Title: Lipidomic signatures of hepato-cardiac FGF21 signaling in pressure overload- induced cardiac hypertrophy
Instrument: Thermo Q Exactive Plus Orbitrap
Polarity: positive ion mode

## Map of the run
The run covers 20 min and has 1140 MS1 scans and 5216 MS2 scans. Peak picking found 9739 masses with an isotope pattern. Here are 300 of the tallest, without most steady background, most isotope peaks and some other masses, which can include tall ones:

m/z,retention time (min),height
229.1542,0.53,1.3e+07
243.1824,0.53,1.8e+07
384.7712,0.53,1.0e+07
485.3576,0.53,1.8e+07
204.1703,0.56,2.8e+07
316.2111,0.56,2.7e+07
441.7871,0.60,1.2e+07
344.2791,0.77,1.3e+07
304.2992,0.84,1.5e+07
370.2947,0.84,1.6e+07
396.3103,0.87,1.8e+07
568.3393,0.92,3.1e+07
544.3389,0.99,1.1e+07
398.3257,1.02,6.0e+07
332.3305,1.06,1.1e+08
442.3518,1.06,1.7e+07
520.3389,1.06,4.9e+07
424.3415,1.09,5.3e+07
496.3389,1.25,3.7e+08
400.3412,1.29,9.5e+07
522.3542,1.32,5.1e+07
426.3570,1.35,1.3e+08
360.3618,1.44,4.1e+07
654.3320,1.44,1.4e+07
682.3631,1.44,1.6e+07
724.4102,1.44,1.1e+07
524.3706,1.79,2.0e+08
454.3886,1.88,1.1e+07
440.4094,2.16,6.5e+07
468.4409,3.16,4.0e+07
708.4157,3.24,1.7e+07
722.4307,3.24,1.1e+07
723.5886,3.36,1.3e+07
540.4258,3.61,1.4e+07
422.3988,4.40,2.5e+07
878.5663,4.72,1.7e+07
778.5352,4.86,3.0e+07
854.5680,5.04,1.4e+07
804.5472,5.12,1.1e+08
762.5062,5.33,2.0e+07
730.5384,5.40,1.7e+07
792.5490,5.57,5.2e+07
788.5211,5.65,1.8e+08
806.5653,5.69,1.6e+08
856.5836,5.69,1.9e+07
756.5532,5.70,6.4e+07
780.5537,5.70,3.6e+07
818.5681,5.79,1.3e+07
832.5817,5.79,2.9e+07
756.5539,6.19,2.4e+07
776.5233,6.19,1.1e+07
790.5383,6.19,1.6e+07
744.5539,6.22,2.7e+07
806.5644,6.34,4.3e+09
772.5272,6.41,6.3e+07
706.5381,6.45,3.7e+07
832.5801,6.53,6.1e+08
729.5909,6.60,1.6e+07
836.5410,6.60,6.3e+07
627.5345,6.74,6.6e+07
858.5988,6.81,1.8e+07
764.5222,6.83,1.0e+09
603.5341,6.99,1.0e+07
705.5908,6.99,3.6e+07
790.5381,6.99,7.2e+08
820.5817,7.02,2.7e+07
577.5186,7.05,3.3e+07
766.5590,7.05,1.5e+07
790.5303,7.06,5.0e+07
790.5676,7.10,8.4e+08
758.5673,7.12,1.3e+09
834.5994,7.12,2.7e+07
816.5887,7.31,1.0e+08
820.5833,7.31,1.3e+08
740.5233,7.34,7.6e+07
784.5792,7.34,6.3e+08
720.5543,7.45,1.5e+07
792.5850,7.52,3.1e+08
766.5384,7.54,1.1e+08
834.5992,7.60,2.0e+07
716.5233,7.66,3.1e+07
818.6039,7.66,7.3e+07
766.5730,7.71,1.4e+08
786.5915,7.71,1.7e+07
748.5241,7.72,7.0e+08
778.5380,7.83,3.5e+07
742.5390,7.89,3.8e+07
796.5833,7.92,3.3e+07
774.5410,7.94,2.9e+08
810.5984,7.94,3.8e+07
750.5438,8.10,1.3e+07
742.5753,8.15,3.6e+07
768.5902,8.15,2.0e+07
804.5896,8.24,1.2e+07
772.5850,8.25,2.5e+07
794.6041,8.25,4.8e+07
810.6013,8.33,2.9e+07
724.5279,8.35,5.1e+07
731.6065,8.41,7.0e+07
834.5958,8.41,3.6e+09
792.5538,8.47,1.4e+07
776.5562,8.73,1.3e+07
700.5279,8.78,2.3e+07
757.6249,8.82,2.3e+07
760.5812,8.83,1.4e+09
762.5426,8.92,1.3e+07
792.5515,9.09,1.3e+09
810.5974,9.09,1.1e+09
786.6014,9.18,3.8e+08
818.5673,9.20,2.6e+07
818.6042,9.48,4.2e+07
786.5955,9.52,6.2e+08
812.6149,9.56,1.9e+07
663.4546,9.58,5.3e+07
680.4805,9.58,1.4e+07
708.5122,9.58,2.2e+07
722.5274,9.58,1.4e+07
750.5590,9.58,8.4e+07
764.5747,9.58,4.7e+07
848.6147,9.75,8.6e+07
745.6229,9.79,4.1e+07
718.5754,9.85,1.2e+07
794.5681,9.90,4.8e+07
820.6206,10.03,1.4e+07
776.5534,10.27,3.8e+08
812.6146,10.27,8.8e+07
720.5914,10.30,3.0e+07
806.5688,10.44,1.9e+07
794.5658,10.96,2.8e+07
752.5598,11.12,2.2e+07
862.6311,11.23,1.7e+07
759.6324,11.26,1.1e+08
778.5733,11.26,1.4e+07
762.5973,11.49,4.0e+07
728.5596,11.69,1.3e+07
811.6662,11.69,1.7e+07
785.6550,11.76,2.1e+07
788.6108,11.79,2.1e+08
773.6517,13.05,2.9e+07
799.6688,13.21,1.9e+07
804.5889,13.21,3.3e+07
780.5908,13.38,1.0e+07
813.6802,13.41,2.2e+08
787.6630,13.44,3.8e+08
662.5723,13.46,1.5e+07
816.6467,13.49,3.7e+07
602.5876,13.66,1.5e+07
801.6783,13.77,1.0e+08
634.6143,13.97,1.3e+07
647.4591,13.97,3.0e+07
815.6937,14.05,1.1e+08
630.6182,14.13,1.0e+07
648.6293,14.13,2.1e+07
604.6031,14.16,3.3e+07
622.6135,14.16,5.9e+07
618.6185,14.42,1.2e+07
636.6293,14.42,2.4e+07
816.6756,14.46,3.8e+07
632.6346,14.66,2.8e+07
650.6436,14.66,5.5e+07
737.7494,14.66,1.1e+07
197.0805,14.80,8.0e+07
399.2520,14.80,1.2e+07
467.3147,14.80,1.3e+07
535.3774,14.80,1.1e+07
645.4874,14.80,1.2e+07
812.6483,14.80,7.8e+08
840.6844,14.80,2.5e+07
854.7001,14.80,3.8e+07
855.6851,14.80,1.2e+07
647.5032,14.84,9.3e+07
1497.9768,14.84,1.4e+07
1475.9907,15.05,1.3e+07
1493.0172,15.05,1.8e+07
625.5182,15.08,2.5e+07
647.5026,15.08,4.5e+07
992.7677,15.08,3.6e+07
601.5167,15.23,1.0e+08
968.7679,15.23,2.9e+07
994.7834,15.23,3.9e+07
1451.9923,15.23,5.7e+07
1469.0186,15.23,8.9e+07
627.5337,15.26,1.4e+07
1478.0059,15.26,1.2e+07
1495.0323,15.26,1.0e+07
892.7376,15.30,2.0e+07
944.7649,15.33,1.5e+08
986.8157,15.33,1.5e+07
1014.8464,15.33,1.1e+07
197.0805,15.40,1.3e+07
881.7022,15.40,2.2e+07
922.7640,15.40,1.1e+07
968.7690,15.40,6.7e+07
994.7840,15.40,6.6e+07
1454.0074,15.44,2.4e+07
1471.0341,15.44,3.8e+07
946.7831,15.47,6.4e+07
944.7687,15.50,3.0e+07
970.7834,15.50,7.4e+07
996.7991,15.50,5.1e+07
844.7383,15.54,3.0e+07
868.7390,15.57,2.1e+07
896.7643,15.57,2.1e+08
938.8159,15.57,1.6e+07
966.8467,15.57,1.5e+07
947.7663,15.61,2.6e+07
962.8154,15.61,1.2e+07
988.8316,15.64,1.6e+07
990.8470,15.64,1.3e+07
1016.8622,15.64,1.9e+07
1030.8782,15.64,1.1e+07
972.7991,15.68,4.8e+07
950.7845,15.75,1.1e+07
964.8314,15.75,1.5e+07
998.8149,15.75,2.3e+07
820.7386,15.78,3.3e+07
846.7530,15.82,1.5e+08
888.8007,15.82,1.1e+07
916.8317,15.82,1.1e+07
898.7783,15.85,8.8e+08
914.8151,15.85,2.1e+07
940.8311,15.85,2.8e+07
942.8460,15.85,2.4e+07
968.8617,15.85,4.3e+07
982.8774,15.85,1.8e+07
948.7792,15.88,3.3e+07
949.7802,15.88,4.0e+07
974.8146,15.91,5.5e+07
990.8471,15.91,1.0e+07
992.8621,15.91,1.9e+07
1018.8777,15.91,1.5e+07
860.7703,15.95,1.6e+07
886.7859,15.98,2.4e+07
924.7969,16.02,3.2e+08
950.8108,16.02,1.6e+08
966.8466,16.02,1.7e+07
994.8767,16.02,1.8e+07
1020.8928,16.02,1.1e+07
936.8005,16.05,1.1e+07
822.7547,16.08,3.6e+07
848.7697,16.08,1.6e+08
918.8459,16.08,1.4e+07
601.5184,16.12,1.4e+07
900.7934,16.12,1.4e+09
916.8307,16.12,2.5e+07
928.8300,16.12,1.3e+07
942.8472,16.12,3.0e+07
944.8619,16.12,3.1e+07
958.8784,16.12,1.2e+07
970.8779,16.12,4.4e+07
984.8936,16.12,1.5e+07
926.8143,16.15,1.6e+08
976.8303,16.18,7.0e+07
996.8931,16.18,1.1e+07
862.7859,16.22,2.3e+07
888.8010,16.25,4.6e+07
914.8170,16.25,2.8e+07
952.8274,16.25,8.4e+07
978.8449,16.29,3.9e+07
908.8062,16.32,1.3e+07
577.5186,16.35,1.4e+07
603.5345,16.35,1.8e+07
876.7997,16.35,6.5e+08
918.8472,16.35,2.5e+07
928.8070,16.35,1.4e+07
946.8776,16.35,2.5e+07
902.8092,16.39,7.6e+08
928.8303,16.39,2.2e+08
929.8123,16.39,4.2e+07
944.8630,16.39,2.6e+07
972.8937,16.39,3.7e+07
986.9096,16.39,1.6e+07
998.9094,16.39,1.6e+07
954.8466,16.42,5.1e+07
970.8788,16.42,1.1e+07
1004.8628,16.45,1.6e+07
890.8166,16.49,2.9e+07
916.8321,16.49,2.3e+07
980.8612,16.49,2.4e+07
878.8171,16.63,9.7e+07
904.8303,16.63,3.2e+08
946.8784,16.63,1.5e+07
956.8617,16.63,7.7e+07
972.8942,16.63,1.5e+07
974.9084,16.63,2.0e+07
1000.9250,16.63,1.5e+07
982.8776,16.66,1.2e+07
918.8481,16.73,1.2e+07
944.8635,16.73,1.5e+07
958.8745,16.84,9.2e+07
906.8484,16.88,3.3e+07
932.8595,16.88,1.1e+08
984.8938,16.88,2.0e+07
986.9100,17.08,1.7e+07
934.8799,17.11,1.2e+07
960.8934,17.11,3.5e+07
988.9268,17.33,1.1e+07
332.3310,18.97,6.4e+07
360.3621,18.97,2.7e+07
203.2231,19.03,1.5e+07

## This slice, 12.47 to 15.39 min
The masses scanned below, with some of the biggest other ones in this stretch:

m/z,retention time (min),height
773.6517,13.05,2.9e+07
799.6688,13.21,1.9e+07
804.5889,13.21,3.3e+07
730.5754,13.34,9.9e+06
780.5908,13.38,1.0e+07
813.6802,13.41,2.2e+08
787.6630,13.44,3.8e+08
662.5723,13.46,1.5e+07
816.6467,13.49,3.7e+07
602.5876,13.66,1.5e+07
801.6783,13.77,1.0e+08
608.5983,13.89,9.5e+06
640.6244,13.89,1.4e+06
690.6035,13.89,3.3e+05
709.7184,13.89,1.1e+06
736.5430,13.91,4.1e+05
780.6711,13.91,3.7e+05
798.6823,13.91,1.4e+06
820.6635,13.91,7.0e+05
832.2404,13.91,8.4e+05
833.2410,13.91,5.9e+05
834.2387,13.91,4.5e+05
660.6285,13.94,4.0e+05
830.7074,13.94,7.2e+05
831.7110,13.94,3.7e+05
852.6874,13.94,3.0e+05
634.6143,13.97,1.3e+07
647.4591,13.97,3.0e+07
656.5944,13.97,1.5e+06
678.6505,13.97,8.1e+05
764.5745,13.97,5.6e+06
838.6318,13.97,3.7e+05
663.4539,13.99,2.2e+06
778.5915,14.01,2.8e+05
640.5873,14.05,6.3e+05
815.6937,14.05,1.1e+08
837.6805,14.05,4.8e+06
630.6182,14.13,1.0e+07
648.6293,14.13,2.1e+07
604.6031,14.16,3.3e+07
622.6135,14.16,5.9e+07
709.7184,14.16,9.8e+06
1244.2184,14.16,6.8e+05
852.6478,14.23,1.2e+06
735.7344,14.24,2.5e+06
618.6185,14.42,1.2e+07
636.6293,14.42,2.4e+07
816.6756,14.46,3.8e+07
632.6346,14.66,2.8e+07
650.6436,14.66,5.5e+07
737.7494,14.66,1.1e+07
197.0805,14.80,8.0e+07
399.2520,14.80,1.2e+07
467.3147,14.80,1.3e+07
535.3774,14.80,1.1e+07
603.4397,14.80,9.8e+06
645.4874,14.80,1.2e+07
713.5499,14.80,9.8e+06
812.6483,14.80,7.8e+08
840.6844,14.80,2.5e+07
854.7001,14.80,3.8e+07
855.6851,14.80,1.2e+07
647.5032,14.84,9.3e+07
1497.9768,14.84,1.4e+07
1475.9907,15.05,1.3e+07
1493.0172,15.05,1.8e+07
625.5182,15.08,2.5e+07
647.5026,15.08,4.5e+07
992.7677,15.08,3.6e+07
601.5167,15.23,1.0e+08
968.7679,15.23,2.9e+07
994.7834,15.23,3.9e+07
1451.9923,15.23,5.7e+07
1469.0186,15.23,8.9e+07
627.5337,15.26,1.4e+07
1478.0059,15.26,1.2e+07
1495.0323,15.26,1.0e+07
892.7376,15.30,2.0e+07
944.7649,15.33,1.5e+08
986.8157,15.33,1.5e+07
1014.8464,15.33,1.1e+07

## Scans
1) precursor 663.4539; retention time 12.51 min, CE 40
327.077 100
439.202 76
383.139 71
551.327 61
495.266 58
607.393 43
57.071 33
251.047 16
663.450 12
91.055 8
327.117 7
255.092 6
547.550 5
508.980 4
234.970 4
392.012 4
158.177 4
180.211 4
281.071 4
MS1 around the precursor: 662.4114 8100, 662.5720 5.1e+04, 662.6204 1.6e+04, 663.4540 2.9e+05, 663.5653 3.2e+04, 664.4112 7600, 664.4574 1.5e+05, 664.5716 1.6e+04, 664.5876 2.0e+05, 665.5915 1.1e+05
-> Precursor loses C4H8 to 607.393. By mass alone: 91.055 C7H7+, 57.071 C4H9+. No confident formula. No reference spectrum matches.

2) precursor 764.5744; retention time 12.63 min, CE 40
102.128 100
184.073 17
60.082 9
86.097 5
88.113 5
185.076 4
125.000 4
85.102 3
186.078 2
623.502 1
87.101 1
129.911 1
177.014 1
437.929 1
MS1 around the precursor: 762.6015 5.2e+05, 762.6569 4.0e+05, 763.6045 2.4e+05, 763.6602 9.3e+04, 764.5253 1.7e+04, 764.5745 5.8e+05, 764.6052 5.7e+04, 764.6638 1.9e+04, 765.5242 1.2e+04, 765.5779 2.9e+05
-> By mass alone: 102.128 C6H16N+, 86.097 C5H12N+, 60.082 C3H10N+. No confident formula. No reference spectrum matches.

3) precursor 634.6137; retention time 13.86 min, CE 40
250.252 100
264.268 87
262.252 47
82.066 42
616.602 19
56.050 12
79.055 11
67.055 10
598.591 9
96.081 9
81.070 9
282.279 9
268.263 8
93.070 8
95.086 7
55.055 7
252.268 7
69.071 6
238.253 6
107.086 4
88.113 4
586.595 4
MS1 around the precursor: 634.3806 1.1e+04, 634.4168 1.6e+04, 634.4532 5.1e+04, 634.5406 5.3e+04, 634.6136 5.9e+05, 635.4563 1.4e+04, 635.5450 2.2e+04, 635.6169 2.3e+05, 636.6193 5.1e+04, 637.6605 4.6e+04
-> ceramide; Cer 41:2;O2; C41H79NO3; [M+H]+. Only the total of carbons and double bonds is known.
Peaks: 616.602 = C41H78NO2+ (H2O lost) | 598.591 = C41H76NO+ (2 H2O lost) | 586.595 = C40H76NO+ (CH4O2 lost) | 282.279 = C18H36NO+ | 268.263 = C17H34NO+ | 252.268 = C17H34N+ | 238.253 = C16H32N+ | 107.086 = C8H11+ | 96.081 = C6H10N+ | 95.086 = C7H11+ | 93.070 = C7H9+ | 88.113 = C5H14N+ | 82.066 = C5H8N+ | 81.070 = C6H9+ | 79.055 = C6H7+ | 69.071 = C5H9+ | 67.055 = C5H7+ | 56.050 = C3H6N+ | 55.055 = C4H7+

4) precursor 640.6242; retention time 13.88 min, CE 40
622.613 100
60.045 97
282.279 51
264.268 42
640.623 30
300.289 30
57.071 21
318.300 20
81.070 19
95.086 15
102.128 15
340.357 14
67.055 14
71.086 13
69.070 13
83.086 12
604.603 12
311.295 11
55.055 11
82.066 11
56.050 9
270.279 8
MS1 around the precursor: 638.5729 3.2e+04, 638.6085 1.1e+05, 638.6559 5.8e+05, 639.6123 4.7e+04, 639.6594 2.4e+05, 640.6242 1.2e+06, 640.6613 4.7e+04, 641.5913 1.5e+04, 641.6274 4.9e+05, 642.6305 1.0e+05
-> Likely formula C40H81NO4 ([M+H]+, ion C40H82NO4+). Confidence 0.99.
Peaks: 640.623 = precursor | 622.613 = C40H80NO3+ (H2O lost) | 604.603 = C40H78NO2+ (2 H2O lost) | 340.357 = C22H46NO+ | 318.300 = C18H40NO3+ | 311.295 = C20H39O2+ | 300.289 = C18H38NO2+ | 282.279 = C18H36NO+ | 270.279 = C17H36NO+ | 264.268 = C18H34N+ | 102.128 = C6H16N+ | 95.086 = C7H11+ | 83.086 = C6H11+ | 82.066 = C5H8N+ | 81.070 = C6H9+ | 71.086 = C5H11+ | 69.070 = C5H9+ | 67.055 = C5H7+ | 60.045 = C2H6NO+ | 57.071 = C4H9+ | 56.050 = C3H6N+ | 55.055 = C4H7+

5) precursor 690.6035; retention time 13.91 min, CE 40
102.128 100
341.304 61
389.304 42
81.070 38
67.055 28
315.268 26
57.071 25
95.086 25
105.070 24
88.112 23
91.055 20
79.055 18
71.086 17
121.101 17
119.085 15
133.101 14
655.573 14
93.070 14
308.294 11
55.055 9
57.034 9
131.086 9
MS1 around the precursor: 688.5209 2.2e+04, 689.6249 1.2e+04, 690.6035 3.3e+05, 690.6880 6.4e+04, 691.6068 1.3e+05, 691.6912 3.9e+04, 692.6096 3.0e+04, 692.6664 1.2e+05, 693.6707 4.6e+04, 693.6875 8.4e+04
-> Tentative composition C43H80NO5+. Confidence 0.74.
Peaks: 389.304 = C25H41O3+ | 341.304 = C21H41O3+ | 315.268 = C22H35O+ | 133.101 = C10H13+ | 131.086 = C10H11+ | 121.101 = C9H13+ | 119.085 = C9H11+ | 105.070 = C8H9+ | 95.086 = C7H11+ | 93.070 = C7H9+ | 91.055 = C7H7+ | 81.070 = C6H9+ | 79.055 = C6H7+ | 71.086 = C5H11+ | 67.055 = C5H7+ | 57.071 = C4H9+ | 57.034 = C3H5O+ | 55.055 = C4H7+

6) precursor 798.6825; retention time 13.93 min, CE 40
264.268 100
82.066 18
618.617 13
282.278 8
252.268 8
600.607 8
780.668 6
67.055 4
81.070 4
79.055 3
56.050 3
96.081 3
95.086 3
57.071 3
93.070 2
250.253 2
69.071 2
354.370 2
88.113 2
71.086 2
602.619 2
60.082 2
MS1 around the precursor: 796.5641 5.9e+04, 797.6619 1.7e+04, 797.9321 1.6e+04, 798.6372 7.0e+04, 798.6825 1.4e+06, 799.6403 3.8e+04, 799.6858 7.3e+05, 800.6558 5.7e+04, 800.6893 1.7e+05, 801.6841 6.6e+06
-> hexosylceramide; HexCer 18:1;O2/23:0; C47H91NO8; [M+H]+. Double-bond positions are not determined.
Peaks: 618.617 = C41H80NO2+ (C6H12O6 lost) | 600.607 = C41H78NO+ (C6H14O7 lost) | 282.278 = C18H36NO+ | 264.268 = C18H34N+ | 82.066 = C5H8N+ | 67.055 = C5H7+

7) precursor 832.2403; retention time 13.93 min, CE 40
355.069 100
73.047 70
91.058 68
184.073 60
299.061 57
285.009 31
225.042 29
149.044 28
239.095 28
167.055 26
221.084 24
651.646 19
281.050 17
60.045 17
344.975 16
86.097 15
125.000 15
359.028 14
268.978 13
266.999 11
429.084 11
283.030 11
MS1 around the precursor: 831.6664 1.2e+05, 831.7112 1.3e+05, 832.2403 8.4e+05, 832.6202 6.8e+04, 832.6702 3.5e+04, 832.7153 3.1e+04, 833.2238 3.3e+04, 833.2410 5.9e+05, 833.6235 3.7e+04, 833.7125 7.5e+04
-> By mass alone: 86.097 C5H12N+, 60.045 C2H6NO+. No confident formula. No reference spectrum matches.

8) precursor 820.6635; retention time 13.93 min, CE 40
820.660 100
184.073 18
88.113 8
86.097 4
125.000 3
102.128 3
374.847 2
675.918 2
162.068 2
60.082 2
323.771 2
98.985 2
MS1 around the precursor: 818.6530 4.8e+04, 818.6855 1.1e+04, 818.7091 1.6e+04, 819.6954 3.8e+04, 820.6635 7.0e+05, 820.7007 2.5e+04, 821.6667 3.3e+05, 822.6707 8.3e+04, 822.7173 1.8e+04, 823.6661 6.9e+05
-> Appears at about the same time as scan 6, and together they fit one molecule, C47H91NO8, as [M+H]+ there and [M+Na]+ here. Going by this scan only: By mass alone: 102.128 C6H16N+, 88.113 C5H14N+, 86.097 C5H12N+, 60.082 C3H10N+. No confident formula. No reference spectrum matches.

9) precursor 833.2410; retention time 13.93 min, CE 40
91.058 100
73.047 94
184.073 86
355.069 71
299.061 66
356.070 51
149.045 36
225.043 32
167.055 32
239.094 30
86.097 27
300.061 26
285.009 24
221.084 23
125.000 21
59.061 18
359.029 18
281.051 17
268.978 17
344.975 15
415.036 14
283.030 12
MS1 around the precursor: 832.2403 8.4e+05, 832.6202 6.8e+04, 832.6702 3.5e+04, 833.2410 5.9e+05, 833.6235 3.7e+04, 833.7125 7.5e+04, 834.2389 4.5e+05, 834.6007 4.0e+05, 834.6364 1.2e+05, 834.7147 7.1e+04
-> By mass alone: 86.097 C5H12N+, 59.061 C2H7N2+. No confident formula. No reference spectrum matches.

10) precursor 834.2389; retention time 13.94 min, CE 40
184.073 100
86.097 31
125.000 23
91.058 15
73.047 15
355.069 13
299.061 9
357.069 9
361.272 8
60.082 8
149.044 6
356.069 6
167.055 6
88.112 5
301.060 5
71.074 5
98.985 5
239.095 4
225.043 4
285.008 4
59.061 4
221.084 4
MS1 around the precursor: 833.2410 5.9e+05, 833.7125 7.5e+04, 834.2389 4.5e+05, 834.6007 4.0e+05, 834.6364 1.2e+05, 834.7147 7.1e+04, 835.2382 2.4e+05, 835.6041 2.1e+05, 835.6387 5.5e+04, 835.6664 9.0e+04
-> By mass alone: 86.097 C5H12N+, 60.082 C3H10N+. No confident formula. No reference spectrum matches. The spectrum may be mixed.

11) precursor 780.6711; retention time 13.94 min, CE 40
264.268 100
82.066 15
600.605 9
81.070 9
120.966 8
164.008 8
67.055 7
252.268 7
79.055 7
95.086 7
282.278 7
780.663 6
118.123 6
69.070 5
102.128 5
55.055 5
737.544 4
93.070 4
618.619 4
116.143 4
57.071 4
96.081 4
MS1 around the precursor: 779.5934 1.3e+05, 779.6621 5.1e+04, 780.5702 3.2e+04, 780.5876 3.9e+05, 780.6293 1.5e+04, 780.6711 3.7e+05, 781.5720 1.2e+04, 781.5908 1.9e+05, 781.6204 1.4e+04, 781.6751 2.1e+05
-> Appears at about the same time as scan 6, and the two masses fit one molecule, C47H91NO8, as [M+H]+ there and [M+H-H2O]+ here. A weak lead: HexCer 41:1;O2, C47H91NO8, [M+H-H2O]+. Confidence 0.68. The spectrum may be mixed.
Peaks: 618.619 = C41H80NO2+ (C6H10O5 lost) | 282.278 = C18H36NO+ | 264.268 = C18H34N+ | 118.123 = C6H16NO+ | 116.143 = C7H18N+ | 102.128 = C6H16N+ | 95.086 = C7H11+ | 93.070 = C7H9+ | 82.066 = C5H8N+ | 81.070 = C6H9+ | 79.055 = C6H7+ | 69.070 = C5H9+ | 67.055 = C5H7+ | 57.071 = C4H9+ | 55.055 = C4H7+

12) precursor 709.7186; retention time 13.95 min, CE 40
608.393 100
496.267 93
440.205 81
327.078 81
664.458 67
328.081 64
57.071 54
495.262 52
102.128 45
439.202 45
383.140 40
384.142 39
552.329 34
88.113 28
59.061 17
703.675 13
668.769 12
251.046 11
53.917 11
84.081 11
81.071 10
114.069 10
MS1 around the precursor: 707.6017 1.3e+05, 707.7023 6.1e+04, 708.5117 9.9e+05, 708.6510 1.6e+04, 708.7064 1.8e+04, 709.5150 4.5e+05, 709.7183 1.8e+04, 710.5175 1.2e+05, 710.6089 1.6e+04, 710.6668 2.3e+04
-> By mass alone: 102.128 C6H16N+, 88.113 C5H14N+, 84.081 C5H10N+, 81.071 C6H9+, 59.061 C2H7N2+, 57.071 C4H9+. No confident formula. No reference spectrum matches. The spectrum may be mixed.

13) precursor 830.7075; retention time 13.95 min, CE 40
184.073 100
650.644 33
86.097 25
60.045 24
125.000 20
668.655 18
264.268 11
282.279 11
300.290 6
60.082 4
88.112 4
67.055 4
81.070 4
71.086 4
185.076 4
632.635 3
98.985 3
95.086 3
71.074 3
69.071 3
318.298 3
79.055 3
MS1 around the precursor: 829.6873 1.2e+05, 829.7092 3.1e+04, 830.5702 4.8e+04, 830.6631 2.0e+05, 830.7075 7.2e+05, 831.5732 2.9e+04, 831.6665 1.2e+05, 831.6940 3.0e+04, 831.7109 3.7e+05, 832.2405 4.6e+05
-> Precursor loses C6H10O5 to 668.655, C6H12O6 to 650.644. By mass alone: 86.097 C5H12N+, 60.045 C2H6NO+. No confident formula. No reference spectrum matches.

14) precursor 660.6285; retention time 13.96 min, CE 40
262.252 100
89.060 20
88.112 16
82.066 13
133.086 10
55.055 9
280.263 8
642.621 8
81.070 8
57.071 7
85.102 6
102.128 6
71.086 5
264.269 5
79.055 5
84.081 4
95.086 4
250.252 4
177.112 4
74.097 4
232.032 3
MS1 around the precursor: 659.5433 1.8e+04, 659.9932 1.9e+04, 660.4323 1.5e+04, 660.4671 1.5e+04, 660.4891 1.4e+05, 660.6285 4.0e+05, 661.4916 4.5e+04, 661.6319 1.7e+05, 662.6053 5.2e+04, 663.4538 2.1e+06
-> Tentative composition C43H82NO3+.

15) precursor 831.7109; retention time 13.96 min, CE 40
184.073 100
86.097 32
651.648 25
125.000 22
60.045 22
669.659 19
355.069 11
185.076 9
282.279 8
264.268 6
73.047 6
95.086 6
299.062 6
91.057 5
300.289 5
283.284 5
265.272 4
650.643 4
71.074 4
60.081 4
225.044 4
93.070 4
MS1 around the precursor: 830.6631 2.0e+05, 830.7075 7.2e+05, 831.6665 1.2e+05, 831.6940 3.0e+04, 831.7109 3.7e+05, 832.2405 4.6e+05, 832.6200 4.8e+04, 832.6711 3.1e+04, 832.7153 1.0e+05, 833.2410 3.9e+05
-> Precursor loses C6H10O5 to 669.659, C6H12O6 to 651.648. By mass alone: 95.086 C7H11+, 86.097 C5H12N+, 60.045 C2H6NO+. No confident formula. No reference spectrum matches.

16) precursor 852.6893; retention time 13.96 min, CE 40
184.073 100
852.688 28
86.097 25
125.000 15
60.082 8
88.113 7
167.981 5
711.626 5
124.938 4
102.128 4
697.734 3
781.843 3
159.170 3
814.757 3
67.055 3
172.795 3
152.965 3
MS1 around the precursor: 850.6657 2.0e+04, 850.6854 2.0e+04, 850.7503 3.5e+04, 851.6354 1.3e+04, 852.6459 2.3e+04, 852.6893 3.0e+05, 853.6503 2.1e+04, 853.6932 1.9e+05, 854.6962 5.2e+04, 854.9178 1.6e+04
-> By mass alone: 88.113 C5H14N+, 86.097 C5H12N+, 60.082 C3H10N+. No confident formula. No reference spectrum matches.

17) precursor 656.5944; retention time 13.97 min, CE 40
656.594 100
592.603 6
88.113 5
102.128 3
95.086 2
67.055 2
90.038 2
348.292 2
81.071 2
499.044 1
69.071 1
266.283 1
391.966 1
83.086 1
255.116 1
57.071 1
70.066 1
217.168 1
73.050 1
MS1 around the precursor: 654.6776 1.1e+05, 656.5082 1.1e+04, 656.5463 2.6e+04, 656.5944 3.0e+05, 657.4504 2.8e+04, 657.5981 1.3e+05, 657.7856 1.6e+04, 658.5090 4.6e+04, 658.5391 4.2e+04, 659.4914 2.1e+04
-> Appears at about the same time as scan 3, and the two masses fit one molecule, C41H79NO3, as [M+H]+ there and [M+Na]+ here. Lipid Cer 41:2;O2 (C41H79NO3, [M+Na]+); chains and positions are not fixed. Another ion of the same compound would help confirm this. Confidence 0.91.
Peaks: 656.594 = precursor | 592.603 = C39H78NO2+ (C2HNaO lost) | 348.292 = C22H38NO2+ | 102.128 = C6H16N+ | 95.086 = C7H11+ | 88.113 = C5H14N+ | 83.086 = C6H11+ | 81.071 = C6H9+ | 70.066 = C4H8N+ | 69.071 = C5H9+ | 67.055 = C5H7+ | 57.071 = C4H9+

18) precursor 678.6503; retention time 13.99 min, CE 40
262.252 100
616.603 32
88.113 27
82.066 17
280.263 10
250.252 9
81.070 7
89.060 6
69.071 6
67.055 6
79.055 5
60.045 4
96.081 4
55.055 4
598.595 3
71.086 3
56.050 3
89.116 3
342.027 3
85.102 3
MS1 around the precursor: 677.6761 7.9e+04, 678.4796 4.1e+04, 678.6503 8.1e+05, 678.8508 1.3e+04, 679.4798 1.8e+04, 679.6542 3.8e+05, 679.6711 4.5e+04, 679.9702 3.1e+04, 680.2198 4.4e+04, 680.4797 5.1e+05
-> By mass alone: 89.060 C4H9O2+, 88.113 C5H14N+, 82.066 C5H8N+, 81.070 C6H9+, 79.055 C6H7+, 69.071 C5H9+, 67.055 C5H7+. No confident formula. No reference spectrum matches.

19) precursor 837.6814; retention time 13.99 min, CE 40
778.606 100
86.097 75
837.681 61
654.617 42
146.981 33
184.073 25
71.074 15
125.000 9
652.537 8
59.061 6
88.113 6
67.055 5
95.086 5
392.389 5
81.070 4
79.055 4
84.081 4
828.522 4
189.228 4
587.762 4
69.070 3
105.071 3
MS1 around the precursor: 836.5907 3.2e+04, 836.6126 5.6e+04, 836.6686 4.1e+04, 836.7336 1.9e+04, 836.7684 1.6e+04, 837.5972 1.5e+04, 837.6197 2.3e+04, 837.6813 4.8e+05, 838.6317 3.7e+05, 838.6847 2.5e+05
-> Likely formula C47H95N2O6P ([M+Na]+, ion C47H95N2NaO6P+). Confidence 0.84. Likely class: Sphingolipids.
Peaks: 837.681 = precursor | 778.606 = C44H86NNaO6P+ (C3H9N lost) | 95.086 = C7H11+ | 88.113 = C5H14N+ | 86.097 = C5H12N+ | 84.081 = C5H10N+ | 81.070 = C6H9+ | 79.055 = C6H7+ | 67.055 = C5H7+ | 59.061 = C2H7N2+

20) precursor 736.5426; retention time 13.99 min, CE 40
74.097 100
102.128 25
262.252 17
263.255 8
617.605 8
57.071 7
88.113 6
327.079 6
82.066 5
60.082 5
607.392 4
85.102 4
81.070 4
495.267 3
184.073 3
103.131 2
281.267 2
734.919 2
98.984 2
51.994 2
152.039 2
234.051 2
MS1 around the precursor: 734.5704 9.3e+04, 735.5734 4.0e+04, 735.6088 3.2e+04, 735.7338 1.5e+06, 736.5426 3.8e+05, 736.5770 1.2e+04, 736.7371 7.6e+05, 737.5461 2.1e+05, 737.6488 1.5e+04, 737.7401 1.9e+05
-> By mass alone: 102.128 C6H16N+, 88.113 C5H14N+, 74.097 C4H12N+, 57.071 C4H9+. No confident formula. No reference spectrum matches. The spectrum may be mixed.

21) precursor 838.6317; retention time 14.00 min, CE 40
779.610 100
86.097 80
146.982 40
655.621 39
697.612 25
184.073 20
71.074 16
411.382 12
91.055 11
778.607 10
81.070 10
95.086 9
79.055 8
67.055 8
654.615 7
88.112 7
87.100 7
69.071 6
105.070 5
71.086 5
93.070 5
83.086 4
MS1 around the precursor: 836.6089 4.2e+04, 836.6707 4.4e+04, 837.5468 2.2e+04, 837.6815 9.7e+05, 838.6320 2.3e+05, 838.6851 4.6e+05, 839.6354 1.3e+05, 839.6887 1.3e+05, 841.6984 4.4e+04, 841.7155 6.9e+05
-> Tentative composition C48H89NO8P+. A better scan would help confirm this. Confidence 0.89. The spectrum may be mixed.
Peaks: 697.612 = C46H81O4+ (C2H8NO4P lost) | 411.382 = C26H51O3+ | 184.073 = C5H15NO4P+ | 105.070 = C8H9+ | 95.086 = C7H11+ | 93.070 = C7H9+ | 91.055 = C7H7+ | 88.112 = C5H14N+ | 86.097 = C5H12N+ | 83.086 = C6H11+ | 81.070 = C6H9+ | 79.055 = C6H7+ | 71.086 = C5H11+ | 69.071 = C5H9+ | 67.055 = C5H7+

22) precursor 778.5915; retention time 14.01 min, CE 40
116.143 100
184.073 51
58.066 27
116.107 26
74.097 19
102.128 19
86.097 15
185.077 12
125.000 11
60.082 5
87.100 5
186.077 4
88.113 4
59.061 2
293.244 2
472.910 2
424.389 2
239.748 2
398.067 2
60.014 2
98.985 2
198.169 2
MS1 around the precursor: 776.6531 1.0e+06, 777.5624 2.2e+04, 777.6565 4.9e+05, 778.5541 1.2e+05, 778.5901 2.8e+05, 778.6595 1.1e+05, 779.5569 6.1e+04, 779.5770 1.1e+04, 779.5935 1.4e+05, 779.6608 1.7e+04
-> By mass alone: 116.143 C7H18N+, 102.128 C6H16N+, 86.097 C5H12N+, 74.097 C4H12N+, 60.082 C3H10N+, 58.066 C3H8N+. No confident formula. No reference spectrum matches.

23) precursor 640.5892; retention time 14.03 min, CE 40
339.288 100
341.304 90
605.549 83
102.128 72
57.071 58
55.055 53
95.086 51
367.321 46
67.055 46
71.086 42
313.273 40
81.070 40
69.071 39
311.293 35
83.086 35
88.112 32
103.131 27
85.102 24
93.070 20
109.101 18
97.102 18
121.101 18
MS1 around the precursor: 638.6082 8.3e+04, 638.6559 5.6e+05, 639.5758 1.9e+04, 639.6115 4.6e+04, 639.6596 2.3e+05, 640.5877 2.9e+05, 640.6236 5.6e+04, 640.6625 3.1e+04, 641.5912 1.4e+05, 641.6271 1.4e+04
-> Ion formula C39H78NO5+; adduct and structure open. Confidence 0.99. Likely class: Glycerolipids.
Peaks: 605.549 = C39H73O4+ (H2O + NH3 lost) | 367.321 = C23H43O3+ | 341.304 = C21H41O3+ | 313.273 = C19H37O3+ | 121.101 = C9H13+ | 109.101 = C8H13+ | 97.102 = C7H13+ | 95.086 = C7H11+ | 93.070 = C7H9+ | 85.102 = C6H13+ | 83.086 = C6H11+ | 81.070 = C6H9+ | 71.086 = C5H11+ | 69.071 = C5H9+ | 67.055 = C5H7+ | 57.071 = C4H9+ | 55.055 = C4H7+

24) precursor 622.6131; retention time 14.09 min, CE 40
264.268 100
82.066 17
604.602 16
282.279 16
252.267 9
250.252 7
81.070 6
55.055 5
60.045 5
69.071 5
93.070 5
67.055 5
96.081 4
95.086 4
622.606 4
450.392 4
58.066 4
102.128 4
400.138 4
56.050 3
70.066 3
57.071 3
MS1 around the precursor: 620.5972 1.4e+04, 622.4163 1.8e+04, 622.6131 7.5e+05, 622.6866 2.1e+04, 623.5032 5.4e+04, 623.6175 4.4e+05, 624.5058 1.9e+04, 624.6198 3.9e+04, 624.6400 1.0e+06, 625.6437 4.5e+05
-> Fragments are those of a ceramide. Mass fits Cer 18:1;O2/22:0, C40H79NO3, as [M+H]+.
Peaks: 604.602 = C40H78NO2+ (H2O lost) | 282.279 = C18H36NO+ | 264.268 = C18H34N+ | 96.081 = C6H10N+ | 95.086 = C7H11+ | 93.070 = C7H9+ | 82.066 = C5H8N+ | 81.070 = C6H9+ | 69.071 = C5H9+ | 67.055 = C5H7+ | 60.045 = C2H6NO+ | 55.055 = C4H7+

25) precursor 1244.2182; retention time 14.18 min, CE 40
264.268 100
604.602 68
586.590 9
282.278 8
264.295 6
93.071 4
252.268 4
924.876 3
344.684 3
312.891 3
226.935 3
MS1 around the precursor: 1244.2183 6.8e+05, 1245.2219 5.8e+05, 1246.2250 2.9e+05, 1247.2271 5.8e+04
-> Elutes with scan 24, and together they fit one molecule, C40H79NO3, as [M+H]+ there and [2M+H]+ here. That would make the ion C80H159N2O6+.

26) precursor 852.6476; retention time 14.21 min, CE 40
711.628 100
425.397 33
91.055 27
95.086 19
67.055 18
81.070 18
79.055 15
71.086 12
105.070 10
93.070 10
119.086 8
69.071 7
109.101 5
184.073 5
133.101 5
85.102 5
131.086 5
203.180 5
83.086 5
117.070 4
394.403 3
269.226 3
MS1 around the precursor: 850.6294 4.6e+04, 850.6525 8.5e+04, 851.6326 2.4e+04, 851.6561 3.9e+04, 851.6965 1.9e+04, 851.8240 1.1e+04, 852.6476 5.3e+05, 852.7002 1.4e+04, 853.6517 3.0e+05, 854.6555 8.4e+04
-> Ion formula C49H91NO8P+; adduct and structure open. Confidence 0.97.
Peaks: 711.628 = C47H83O4+ (C2H8NO4P lost) | 203.180 = C15H23+ | 184.073 = C5H15NO4P+ | 133.101 = C10H13+ | 131.086 = C10H11+ | 119.086 = C9H11+ | 109.101 = C8H13+ | 105.070 = C8H9+ | 95.086 = C7H11+ | 93.070 = C7H9+ | 91.055 = C7H7+ | 85.102 = C6H13+ | 83.086 = C6H11+ | 81.070 = C6H9+ | 79.055 = C6H7+ | 71.086 = C5H11+ | 69.071 = C5H9+ | 67.055 = C5H7+

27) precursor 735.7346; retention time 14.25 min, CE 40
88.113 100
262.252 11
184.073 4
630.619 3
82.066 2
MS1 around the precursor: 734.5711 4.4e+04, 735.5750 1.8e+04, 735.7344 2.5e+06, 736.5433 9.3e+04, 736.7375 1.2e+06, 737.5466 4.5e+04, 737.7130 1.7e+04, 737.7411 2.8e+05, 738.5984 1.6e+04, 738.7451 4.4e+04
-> By mass alone: 88.113 C5H14N+. Formula candidates: C47H95N2O3+ 0.14. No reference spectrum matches.

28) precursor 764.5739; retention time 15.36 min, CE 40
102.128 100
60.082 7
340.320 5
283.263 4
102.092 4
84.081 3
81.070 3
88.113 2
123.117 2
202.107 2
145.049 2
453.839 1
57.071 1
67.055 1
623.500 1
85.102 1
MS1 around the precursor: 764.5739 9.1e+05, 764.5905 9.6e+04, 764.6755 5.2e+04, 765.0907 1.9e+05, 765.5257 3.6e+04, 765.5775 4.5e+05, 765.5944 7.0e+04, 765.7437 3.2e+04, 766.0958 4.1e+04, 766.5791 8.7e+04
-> By mass alone: 102.128 C6H16N+, 60.082 C3H10N+. No confident formula. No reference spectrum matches.

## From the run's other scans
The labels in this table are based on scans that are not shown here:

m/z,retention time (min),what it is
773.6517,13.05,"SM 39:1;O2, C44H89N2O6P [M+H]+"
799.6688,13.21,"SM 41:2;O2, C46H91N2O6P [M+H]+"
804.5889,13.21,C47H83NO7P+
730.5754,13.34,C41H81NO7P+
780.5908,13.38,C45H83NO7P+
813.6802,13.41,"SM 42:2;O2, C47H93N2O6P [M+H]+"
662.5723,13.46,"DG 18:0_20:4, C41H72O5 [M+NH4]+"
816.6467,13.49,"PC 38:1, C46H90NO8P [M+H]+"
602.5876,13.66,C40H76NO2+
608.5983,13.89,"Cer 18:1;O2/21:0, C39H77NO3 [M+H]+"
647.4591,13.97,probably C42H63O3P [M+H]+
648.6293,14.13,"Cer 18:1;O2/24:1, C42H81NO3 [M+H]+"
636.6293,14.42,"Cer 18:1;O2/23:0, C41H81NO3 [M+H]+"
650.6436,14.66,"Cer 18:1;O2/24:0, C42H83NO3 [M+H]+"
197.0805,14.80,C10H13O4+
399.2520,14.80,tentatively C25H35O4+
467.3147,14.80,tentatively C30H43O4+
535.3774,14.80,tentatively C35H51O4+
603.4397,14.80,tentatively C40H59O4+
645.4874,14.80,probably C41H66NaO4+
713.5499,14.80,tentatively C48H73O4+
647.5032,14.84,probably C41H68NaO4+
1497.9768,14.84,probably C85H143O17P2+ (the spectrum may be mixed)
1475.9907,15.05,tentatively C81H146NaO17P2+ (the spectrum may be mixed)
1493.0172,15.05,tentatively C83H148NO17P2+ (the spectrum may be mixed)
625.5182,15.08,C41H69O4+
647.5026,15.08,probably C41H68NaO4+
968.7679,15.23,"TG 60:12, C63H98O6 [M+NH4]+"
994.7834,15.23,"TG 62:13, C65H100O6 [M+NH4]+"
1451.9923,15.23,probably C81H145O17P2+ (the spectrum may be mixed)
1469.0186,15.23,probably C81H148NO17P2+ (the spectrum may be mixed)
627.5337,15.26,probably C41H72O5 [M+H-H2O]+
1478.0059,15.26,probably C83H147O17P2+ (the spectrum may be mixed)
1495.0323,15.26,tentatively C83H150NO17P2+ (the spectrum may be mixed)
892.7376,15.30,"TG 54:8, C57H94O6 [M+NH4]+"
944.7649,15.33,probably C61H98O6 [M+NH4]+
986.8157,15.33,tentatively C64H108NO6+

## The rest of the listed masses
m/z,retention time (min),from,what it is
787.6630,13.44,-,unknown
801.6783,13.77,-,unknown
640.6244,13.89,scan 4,probably C40H81NO4 [M+H]+
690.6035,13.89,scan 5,tentatively C43H80NO5+
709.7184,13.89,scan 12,unknown
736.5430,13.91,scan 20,unknown
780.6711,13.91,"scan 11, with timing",probably [M+H-H2O]+ of the molecule that gives 798.6823 (HexCer 18:1;O2/23:0)
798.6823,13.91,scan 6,"HexCer 18:1;O2/23:0, C47H91NO8 [M+H]+"
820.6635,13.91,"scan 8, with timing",probably [M+Na]+ of the molecule that gives 798.6823 (HexCer 18:1;O2/23:0)
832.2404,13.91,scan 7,unknown
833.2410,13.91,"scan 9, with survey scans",probably an isotope peak of 832.2404
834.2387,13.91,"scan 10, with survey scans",probably an isotope peak of 832.2404
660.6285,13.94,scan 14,tentatively C43H82NO3+
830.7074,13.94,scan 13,unknown
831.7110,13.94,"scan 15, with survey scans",probably an isotope peak of 830.7074
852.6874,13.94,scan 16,unknown
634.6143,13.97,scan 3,"Cer 41:2;O2, C41H79NO3 [M+H]+"
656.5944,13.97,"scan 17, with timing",probably [M+Na]+ of the molecule that gives 634.6143 (Cer 41:2;O2)
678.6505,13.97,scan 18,unknown
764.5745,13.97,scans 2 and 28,unknown
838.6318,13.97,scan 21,tentatively C48H89NO8P+ (the spectrum may be mixed)
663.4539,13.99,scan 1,unknown
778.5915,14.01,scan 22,unknown
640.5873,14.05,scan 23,C39H78NO5+
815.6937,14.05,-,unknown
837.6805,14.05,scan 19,probably C47H95N2O6P [M+Na]+
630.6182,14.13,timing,probably [M+H-H2O]+ of the molecule that gives 648.6293 (Cer 18:1;O2/24:1)
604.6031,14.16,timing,probably [M+H-H2O]+ of the molecule that gives 622.6135 (Cer 18:1;O2/22:0)
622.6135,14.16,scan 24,"Cer 18:1;O2/22:0, C40H79NO3 [M+H]+"
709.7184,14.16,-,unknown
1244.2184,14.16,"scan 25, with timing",probably [2M+H]+ of the molecule that gives 622.6135 (Cer 18:1;O2/22:0)
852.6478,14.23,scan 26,C49H91NO8P+
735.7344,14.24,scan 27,unknown
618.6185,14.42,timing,probably [M+H-H2O]+ of the molecule that gives 636.6293 (Cer 18:1;O2/23:0)
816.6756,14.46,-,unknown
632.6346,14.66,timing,probably [M+H-H2O]+ of the molecule that gives 650.6436 (Cer 18:1;O2/24:0)
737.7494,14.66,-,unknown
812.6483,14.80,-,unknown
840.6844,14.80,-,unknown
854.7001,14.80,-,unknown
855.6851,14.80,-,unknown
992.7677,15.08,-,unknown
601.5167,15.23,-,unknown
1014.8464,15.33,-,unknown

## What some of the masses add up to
- At 13.91 min, 3 masses probably come from one molecule, HexCer 18:1;O2/23:0 (C47H91NO8): 798.6823 [M+H]+, 820.6635 [M+Na]+ and 780.6711 [M+H-H2O]+.
- At 13.97 min, 2 masses probably come from one molecule, Cer 41:2;O2 (C41H79NO3): 634.6143 [M+H]+ and 656.5944 [M+Na]+.
- At 14.13 min, 2 masses probably come from one molecule, Cer 18:1;O2/24:1 (C42H81NO3): 648.6293 [M+H]+ and 630.6182 [M+H-H2O]+.
- At 14.16 min, 3 masses probably come from one molecule, Cer 18:1;O2/22:0 (C40H79NO3): 622.6135 [M+H]+, 604.6031 [M+H-H2O]+ and 1244.2184 [2M+H]+.
- At 14.42 min, 2 masses probably come from one molecule, Cer 18:1;O2/23:0 (C41H81NO3): 636.6293 [M+H]+ and 618.6185 [M+H-H2O]+.
- At 14.66 min, 2 masses probably come from one molecule, Cer 18:1;O2/24:0 (C42H83NO3): 650.6436 [M+H]+ and 632.6346 [M+H-H2O]+.